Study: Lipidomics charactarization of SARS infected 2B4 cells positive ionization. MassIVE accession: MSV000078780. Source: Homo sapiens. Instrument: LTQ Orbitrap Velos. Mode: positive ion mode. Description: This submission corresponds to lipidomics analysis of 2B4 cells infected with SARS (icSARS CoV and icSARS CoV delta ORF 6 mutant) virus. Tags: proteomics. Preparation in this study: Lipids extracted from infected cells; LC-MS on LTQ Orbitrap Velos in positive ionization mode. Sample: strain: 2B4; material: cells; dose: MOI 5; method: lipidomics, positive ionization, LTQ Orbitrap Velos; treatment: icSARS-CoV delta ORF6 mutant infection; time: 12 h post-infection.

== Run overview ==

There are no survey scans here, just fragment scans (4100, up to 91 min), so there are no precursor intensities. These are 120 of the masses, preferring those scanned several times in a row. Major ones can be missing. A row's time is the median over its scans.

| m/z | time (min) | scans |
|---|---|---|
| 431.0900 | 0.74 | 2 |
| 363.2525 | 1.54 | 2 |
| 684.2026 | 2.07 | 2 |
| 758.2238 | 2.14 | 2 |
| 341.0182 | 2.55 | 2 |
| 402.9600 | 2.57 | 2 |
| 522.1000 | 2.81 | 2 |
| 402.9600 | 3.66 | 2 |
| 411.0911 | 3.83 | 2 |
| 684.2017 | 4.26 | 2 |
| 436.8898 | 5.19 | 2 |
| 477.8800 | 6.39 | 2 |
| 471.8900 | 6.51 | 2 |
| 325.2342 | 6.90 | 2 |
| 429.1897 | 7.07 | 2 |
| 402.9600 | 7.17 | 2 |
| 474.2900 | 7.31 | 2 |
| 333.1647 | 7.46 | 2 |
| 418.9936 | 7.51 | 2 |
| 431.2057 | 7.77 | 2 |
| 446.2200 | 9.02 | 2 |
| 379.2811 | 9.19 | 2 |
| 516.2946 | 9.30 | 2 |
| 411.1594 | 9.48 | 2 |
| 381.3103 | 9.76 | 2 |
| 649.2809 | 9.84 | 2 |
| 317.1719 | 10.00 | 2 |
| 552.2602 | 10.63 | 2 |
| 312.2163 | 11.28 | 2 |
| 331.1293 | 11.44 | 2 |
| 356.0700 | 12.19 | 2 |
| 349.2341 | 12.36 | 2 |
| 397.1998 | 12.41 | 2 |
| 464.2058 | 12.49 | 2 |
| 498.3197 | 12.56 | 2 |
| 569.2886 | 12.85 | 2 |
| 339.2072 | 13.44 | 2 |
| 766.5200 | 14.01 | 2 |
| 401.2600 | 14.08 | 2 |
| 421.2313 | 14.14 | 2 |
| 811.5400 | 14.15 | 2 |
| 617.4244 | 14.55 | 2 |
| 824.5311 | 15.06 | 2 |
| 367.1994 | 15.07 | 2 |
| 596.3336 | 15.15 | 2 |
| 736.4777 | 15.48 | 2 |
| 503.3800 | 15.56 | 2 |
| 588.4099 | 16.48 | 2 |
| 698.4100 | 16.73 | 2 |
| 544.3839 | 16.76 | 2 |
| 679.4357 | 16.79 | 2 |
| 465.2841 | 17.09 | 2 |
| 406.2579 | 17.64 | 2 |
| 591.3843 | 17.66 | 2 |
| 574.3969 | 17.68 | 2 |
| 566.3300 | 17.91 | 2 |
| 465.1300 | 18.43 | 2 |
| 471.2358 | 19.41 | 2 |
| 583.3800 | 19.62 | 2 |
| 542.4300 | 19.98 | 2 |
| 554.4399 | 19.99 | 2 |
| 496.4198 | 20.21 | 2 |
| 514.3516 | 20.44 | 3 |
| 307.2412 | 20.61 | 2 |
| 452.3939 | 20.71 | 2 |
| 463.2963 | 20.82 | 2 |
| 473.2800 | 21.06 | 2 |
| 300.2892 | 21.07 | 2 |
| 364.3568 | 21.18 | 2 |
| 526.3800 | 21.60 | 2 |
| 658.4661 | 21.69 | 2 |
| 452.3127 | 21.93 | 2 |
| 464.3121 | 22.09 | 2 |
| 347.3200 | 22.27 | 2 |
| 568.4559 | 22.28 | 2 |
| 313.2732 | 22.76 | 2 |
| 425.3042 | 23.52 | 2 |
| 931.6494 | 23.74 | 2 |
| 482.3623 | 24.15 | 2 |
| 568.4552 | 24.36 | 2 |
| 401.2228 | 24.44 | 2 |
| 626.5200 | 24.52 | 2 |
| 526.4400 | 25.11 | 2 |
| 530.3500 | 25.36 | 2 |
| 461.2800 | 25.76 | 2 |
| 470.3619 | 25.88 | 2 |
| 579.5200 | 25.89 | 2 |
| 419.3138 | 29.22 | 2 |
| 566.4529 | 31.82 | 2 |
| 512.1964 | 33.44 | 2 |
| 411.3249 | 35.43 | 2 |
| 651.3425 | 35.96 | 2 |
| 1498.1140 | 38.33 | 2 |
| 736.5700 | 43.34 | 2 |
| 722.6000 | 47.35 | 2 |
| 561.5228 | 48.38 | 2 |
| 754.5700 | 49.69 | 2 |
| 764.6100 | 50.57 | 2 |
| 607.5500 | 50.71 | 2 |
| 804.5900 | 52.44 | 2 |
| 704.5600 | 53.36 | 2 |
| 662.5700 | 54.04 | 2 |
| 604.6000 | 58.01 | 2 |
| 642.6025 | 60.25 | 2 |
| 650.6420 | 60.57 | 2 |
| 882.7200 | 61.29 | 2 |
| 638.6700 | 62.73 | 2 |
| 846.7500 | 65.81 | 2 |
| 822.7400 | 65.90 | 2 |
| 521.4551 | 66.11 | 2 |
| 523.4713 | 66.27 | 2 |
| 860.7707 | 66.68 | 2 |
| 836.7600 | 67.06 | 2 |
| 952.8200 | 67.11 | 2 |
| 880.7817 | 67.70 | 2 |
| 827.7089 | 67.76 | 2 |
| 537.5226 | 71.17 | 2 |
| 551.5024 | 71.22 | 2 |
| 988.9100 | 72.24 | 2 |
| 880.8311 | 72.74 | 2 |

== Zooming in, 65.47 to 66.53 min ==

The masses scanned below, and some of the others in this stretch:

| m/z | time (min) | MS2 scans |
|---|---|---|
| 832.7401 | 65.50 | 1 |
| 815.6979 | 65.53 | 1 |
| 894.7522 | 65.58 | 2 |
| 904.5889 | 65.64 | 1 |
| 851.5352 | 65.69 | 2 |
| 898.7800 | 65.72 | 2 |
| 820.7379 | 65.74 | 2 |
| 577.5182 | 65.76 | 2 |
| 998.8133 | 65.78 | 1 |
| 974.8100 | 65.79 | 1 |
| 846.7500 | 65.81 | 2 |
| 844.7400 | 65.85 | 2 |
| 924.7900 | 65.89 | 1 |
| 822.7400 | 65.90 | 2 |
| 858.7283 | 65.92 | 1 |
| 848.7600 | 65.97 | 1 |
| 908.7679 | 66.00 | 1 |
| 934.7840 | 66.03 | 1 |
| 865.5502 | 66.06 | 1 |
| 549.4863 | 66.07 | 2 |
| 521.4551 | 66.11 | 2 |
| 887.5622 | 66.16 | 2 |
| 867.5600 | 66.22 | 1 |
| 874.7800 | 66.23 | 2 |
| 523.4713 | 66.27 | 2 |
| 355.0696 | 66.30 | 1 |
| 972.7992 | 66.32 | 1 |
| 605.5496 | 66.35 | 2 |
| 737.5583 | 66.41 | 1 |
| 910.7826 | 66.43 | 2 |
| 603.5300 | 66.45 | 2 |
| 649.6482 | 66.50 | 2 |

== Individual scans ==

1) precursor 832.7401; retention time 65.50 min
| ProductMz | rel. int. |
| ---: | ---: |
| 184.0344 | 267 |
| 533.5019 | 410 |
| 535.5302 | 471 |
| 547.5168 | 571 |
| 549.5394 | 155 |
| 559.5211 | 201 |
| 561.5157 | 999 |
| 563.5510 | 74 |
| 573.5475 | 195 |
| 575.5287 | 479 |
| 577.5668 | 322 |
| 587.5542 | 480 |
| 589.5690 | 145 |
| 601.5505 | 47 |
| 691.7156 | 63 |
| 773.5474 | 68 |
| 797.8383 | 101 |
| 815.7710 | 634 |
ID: Best ion formula, uncertain: C52H98NO6+. This scan alone may not settle the call.

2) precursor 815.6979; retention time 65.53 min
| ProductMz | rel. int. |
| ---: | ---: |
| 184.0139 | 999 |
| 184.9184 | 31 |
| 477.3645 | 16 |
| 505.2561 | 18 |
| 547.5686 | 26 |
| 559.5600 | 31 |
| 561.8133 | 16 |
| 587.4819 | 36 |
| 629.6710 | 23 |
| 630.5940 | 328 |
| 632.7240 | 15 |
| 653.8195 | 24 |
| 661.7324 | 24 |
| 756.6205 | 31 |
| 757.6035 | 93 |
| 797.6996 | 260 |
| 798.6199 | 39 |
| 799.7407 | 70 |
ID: Best ion formula, uncertain: C47H96N2O6P+. This scan alone may not settle the call. (p = 0.72).
Assigned peaks:
- 630.5940: C38H81NO3P+

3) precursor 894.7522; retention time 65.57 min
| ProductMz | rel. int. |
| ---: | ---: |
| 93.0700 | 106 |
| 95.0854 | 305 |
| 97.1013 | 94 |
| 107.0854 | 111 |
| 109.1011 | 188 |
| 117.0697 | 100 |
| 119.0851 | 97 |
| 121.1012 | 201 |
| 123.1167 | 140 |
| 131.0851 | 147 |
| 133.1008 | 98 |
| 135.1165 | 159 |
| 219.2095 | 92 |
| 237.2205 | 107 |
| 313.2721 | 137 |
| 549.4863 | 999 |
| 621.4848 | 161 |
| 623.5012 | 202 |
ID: triacylglycerol; TG 54:7; C57H96O6; [M+NH4]+.
Assigned peaks:
- 93.0700: C7H9+
- 95.0854: C7H11+
- 97.1013: C7H13+
- 107.0854: C8H11+
- 109.1011: C8H13+
- 117.0697: C9H9+
- 119.0851: C9H11+
- 121.1012: C9H13+
- 123.1167: C9H15+
- 131.0851: C10H11+
- 133.1008: C10H13+
- 135.1165: C10H15+
- 219.2095: C16H27+
- 237.2205: C16H29O+
- 313.2721: C19H37O3+
- 549.4863: C35H65O4+
- 621.4848: C41H65O4+
- 623.5012: C41H67O4+

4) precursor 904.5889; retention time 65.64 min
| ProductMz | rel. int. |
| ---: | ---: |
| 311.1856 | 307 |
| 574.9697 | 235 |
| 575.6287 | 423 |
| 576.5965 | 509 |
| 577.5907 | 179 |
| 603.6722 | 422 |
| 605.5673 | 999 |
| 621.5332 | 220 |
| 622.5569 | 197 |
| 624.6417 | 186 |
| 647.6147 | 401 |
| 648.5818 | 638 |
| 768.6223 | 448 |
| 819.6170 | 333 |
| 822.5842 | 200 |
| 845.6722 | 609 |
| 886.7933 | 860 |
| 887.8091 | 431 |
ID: Best ion formula, uncertain: C47H87NO13P+.

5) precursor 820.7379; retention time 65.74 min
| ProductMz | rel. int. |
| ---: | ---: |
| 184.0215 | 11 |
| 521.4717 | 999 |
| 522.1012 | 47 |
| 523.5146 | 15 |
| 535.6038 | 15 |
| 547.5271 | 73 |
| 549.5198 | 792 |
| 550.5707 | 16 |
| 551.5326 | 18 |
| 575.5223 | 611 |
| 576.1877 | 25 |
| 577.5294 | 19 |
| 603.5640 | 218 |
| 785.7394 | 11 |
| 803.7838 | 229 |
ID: Best ion formula, uncertain: C51H98NO6+.

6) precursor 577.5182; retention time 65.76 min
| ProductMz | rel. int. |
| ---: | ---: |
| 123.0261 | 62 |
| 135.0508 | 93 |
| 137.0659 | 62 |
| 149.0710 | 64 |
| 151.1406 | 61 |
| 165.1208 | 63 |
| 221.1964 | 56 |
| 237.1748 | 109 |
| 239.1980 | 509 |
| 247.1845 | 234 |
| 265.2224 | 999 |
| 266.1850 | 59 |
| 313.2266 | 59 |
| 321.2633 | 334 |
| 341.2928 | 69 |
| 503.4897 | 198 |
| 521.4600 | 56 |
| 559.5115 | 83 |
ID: Ion formula C37H69O4+; adduct and structure open. This scan alone may not settle the call. Much of the strong signal is not assigned to this ion.

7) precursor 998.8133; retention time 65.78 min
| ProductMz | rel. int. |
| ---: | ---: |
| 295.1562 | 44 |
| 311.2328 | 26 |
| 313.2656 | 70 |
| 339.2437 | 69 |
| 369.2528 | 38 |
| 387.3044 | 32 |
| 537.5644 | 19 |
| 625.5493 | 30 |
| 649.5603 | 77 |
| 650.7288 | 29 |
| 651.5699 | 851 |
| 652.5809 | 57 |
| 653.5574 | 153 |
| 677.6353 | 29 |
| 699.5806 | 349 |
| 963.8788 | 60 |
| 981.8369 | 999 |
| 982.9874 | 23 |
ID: Best ion formula, uncertain: C65H108NO6+. (p = 0.80). Class: Glycerolipids.
Assigned peaks:
- 651.5699: C44H75O3+
- 652.5809: C47H74N+
- 699.5806: C44H77NO5+•

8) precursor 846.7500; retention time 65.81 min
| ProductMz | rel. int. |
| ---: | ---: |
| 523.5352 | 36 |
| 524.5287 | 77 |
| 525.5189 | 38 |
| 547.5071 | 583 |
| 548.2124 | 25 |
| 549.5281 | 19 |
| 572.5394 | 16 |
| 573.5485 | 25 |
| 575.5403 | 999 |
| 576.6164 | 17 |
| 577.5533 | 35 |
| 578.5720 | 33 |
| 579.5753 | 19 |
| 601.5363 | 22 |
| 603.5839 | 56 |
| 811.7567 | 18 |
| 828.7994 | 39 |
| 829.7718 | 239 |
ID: Best ion formula, uncertain: C53H100NO6+.
Assigned peaks:
- 547.5071: C36H67O3+
- 575.5403: C38H71O3+

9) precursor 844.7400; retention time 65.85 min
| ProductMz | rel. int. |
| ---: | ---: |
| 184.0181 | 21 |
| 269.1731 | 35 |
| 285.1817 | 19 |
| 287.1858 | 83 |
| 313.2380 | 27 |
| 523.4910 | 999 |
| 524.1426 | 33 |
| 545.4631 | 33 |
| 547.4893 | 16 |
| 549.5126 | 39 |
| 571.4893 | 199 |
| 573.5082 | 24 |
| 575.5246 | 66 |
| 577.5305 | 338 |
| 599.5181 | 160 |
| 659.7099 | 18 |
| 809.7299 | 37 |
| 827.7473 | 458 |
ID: Best ion formula, uncertain: C53H98NO6+.

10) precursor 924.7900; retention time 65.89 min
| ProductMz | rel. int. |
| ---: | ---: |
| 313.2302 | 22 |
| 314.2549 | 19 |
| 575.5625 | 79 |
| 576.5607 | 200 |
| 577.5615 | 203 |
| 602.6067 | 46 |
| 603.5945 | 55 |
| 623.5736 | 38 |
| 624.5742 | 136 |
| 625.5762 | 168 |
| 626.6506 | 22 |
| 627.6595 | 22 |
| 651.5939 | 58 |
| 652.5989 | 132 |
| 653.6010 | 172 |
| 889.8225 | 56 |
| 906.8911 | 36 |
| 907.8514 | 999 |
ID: Best ion formula, uncertain: C59H104NO6+. The selected precursor is its M+2 isotope peak.

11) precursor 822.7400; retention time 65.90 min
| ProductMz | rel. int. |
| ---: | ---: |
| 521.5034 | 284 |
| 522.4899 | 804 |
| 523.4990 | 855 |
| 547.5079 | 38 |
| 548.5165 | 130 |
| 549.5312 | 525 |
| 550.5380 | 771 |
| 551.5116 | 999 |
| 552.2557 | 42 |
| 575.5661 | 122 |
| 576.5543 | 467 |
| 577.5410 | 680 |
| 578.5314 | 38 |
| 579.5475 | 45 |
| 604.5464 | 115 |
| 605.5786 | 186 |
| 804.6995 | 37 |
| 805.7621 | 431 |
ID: Best ion formula, uncertain: C51H98NO6+. The selected precursor is its M+2 isotope peak.

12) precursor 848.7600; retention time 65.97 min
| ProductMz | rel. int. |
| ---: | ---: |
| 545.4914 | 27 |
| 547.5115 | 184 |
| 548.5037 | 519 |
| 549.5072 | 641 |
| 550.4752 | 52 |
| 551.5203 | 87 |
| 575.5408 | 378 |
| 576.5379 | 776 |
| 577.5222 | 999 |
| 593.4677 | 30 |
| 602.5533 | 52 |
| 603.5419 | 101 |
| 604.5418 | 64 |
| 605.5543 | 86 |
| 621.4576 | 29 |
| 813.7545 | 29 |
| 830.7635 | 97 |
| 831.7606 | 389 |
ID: Best ion formula, uncertain: C53H100NO6+. The selected precursor is its M+2 isotope peak.

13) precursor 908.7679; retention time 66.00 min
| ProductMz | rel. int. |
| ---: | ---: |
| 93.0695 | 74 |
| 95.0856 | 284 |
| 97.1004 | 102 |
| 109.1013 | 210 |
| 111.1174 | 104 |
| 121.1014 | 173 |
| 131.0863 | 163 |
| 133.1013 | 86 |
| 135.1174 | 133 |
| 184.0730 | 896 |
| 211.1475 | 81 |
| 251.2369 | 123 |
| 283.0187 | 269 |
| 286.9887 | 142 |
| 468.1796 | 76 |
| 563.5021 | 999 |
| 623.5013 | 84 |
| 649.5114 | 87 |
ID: By mass alone: 135.1174 C10H15+, 133.1013 C10H13+, 121.1014 C9H13+, 111.1174 C8H15+, 109.1013 C8H13+, 97.1004 C7H13+, 95.0856 C7H11+, 93.0695 C7H9+. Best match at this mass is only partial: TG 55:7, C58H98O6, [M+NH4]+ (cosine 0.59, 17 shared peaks).

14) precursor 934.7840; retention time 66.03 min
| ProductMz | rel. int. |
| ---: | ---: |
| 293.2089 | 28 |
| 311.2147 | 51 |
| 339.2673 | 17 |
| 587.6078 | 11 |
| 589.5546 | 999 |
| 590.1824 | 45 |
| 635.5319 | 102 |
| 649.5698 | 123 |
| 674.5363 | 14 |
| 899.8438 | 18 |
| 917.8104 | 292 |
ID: Likely formula C60H100O6 ([M+NH4]+, ion C60H104NO6+). (p = 0.93). Class: Glycerolipids. This scan alone may not settle the call.
Assigned peaks:
- 589.5546: C39H73O3+

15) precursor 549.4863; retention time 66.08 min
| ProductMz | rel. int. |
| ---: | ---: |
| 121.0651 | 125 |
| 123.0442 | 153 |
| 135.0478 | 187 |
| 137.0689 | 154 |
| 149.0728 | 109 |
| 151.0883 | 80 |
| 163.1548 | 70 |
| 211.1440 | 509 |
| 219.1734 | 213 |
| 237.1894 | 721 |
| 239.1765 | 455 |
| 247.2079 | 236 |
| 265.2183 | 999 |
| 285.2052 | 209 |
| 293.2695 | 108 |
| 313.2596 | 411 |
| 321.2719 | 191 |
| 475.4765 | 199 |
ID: Ion formula C35H65O4+; adduct and structure open. This scan alone may not settle the call.

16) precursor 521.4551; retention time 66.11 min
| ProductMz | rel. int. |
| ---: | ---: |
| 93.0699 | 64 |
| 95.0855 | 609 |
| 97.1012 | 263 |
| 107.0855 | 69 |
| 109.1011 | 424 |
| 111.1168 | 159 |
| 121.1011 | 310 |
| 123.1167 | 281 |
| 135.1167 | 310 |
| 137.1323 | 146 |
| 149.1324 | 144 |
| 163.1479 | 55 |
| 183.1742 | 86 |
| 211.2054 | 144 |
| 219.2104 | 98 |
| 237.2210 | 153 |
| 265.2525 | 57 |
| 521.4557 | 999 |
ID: Likely formula C33H62O5 ([M+H-H2O]+, ion C33H61O4+). (p = 0.95). Class: Glycerolipids.
Assigned peaks:
- 93.0699: C7H9+
- 95.0855: C7H11+
- 97.1012: C7H13+
- 107.0855: C8H11+
- 109.1011: C8H13+
- 111.1168: C8H15+
- 121.1011: C9H13+
- 123.1167: C9H15+
- 135.1167: C10H15+
- 137.1323: C10H17+
- 149.1324: C11H17+
- 163.1479: C12H19+
- 183.1742: C12H23O+
- 211.2054: C14H27O+
- 219.2104: C16H27+
- 237.2210: C16H29O+
- 265.2525: C18H33O+
- 521.4557: precursor

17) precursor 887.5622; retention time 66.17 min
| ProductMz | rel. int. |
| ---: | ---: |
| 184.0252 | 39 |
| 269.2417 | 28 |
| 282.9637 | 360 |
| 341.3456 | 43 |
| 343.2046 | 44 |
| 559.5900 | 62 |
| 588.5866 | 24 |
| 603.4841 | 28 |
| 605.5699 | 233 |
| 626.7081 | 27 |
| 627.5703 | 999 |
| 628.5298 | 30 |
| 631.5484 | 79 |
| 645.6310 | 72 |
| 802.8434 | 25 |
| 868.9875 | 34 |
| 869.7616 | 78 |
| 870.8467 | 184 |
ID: Likely formula C45H85O13P ([M+Na]+, ion C45H85NaO13P+). (p = 0.93). Class: Glycerophospholipids. This scan alone may not settle the call.
Assigned peaks:
- 631.5484: C37H75O7+

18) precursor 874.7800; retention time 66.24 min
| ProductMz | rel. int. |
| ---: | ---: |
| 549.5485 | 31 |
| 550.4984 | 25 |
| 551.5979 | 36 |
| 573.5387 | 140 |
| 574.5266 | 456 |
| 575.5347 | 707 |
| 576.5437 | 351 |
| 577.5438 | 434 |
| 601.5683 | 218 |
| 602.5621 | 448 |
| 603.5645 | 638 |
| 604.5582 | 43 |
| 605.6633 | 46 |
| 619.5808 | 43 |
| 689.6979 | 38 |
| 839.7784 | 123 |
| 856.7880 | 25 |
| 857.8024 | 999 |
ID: Ion formula C55H104NO6+; adduct and structure open. This scan alone may not settle the call.

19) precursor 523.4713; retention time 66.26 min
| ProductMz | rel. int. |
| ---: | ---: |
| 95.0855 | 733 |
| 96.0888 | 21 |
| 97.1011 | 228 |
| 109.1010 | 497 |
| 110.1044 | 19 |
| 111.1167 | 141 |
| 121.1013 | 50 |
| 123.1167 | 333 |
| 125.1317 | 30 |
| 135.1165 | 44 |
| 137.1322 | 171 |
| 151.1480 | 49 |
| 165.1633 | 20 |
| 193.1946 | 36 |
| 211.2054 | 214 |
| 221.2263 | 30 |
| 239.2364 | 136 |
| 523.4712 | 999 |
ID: Best ion formula, uncertain: C33H63O4+.
Assigned peaks:
- 95.0855: C7H11+
- 97.1011: C7H13+
- 109.1010: C8H13+
- 111.1167: C8H15+
- 121.1013: C9H13+
- 123.1167: C9H15+
- 125.1317: C9H17+
- 135.1165: C10H15+
- 137.1322: C10H17+
- 151.1480: C11H19+
- 193.1946: C14H25+
- 211.2054: C14H27O+
- 221.2263: C16H29+
- 239.2364: C16H31O+
- 523.4712: precursor

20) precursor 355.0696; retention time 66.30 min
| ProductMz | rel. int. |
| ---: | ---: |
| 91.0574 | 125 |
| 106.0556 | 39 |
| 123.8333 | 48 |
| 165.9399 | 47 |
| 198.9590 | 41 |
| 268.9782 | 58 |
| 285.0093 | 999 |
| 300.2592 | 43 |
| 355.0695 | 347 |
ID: Reads as siloxane background ion. (p = 0.95)

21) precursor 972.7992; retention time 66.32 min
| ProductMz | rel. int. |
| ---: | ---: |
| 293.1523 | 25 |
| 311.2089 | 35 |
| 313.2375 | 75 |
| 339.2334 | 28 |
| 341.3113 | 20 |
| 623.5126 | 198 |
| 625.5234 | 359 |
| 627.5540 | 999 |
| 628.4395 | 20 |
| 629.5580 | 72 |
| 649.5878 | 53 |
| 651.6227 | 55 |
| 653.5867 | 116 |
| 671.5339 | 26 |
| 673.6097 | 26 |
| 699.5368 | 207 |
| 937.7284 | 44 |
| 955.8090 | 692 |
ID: Best ion formula, uncertain: C63H106NO6+. This scan alone may not settle the call. (p = 0.87).
Assigned peaks:
- 313.2375: C18H33O4+
- 623.5126: C37H69NO6+•
- 625.5234: C44H67NO+•
- 627.5540: C38H75O6+
- 649.5878: C45H77O2+
- 653.5867: C44H77O3+
- 699.5368: C47H71O4+

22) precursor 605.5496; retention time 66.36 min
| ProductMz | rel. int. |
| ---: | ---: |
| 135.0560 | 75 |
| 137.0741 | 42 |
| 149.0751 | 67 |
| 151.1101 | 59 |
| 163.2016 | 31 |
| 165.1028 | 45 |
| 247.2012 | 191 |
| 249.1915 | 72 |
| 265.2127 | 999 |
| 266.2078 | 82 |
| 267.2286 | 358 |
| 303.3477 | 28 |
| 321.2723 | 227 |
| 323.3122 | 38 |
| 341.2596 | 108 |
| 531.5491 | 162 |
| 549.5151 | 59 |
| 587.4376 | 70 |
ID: Ion formula C39H73O4+; adduct and structure open. This scan alone may not settle the call.

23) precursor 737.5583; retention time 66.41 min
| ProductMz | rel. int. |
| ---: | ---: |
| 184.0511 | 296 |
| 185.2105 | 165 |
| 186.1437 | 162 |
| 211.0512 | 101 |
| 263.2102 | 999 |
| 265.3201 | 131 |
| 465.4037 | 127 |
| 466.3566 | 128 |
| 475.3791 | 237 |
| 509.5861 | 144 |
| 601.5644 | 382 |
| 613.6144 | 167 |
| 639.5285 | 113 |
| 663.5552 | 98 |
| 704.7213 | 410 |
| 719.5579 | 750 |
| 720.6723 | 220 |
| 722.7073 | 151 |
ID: Best ion formula, uncertain: C42H78N2O6P+. This scan alone may not settle the call.

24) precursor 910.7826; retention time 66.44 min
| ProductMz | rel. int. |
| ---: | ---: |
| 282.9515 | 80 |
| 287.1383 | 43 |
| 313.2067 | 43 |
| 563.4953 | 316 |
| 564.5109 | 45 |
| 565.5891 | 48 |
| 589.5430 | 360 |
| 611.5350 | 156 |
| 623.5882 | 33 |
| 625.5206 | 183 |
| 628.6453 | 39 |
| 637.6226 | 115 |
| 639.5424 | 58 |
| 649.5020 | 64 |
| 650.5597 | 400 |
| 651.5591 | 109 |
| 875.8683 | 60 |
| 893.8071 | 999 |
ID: Best ion formula, uncertain: C58H104NO6+.

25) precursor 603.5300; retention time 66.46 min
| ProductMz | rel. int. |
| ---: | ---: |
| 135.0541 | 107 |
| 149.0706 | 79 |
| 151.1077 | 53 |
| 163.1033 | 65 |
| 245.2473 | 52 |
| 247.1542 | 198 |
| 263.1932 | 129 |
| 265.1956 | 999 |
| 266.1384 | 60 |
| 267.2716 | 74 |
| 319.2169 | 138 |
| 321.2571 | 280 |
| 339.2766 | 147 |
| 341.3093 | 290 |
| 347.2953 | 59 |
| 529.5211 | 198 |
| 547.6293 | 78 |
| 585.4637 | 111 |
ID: Best ion formula, uncertain: C39H71O4+. This scan alone may not settle the call.

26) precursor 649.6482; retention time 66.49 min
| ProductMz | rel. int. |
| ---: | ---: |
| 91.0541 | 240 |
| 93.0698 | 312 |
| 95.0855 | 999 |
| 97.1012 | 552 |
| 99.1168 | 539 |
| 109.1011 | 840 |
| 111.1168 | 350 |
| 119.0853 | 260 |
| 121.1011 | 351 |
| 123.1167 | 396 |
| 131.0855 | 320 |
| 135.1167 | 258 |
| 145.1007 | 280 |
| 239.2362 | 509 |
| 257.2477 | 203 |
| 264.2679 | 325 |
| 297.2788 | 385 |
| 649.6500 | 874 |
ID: Ranked ion formulas (unconfirmed): C43H85O3+, score 0.83. If right, neutral C43H84O3, [M+H]+. Under C43H85O3+: assigned product ions: 297.2788 C19H37O2+, 257.2477 C16H33O2+, 239.2362 C16H31O+, 145.1007 C11H13+, 135.1167 C10H15+, 131.0855 C10H11+, 123.1167 C9H15+, 121.1011 C9H13+, 119.0853 C9H11+, 111.1168 C8H15+, 109.1011 C8H13+, 99.1168 C7H15+, 97.1012 C7H13+, 95.0855 C7H11+, 93.0698 C7H9+, 91.0541 C7H7+.

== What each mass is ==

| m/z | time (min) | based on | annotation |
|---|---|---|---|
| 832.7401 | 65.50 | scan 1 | tentatively C52H98NO6+ |
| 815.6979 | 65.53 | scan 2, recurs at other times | tentatively C47H96N2O6P+ (perhaps background, or a peak's tail) |
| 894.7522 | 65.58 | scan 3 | TG 54:7, C57H96O6 [M+NH4]+ |
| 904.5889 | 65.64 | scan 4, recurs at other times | tentatively C47H87NO13P+ (perhaps background, or a peak's tail) |
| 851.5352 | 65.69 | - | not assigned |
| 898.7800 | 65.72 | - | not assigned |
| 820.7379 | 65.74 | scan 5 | tentatively C51H98NO6+ |
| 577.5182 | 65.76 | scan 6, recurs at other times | probably C37H69O4+ (the spectrum may be mixed) (perhaps background, or a peak's tail) |
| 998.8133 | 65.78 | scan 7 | tentatively C65H108NO6+ |
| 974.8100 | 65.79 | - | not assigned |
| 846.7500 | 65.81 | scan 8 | tentatively C53H100NO6+ |
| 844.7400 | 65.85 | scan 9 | tentatively C53H98NO6+ |
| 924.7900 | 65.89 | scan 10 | perhaps an isotope peak of C59H104NO6+ |
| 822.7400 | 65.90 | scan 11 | perhaps an isotope peak of C51H98NO6+ |
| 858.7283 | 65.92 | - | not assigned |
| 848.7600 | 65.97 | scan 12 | perhaps an isotope peak of C53H100NO6+ |
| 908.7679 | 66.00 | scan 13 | not assigned |
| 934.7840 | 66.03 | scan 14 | probably C60H100O6 [M+NH4]+ |
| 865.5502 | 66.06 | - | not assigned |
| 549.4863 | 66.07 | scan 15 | probably C35H65O4+ |
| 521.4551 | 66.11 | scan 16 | probably C33H62O5 [M+H-H2O]+ |
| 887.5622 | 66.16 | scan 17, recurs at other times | probably C45H85O13P [M+Na]+ (perhaps background, or a peak's tail) |
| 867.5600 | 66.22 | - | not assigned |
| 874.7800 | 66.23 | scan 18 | probably C55H104NO6+ |
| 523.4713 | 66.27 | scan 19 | tentatively C33H63O4+ |
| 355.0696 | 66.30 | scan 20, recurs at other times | probably a siloxane background ion (perhaps background, or a peak's tail) |
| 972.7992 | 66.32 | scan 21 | tentatively C63H106NO6+ |
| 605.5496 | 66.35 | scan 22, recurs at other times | probably C39H73O4+ (perhaps background, or a peak's tail) |
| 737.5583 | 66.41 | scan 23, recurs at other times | tentatively C42H78N2O6P+ (perhaps background, or a peak's tail) |
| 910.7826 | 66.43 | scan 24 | tentatively C58H104NO6+ |
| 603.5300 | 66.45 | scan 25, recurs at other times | tentatively C39H71O4+ (perhaps background, or a peak's tail) |
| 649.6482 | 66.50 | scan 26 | not assigned |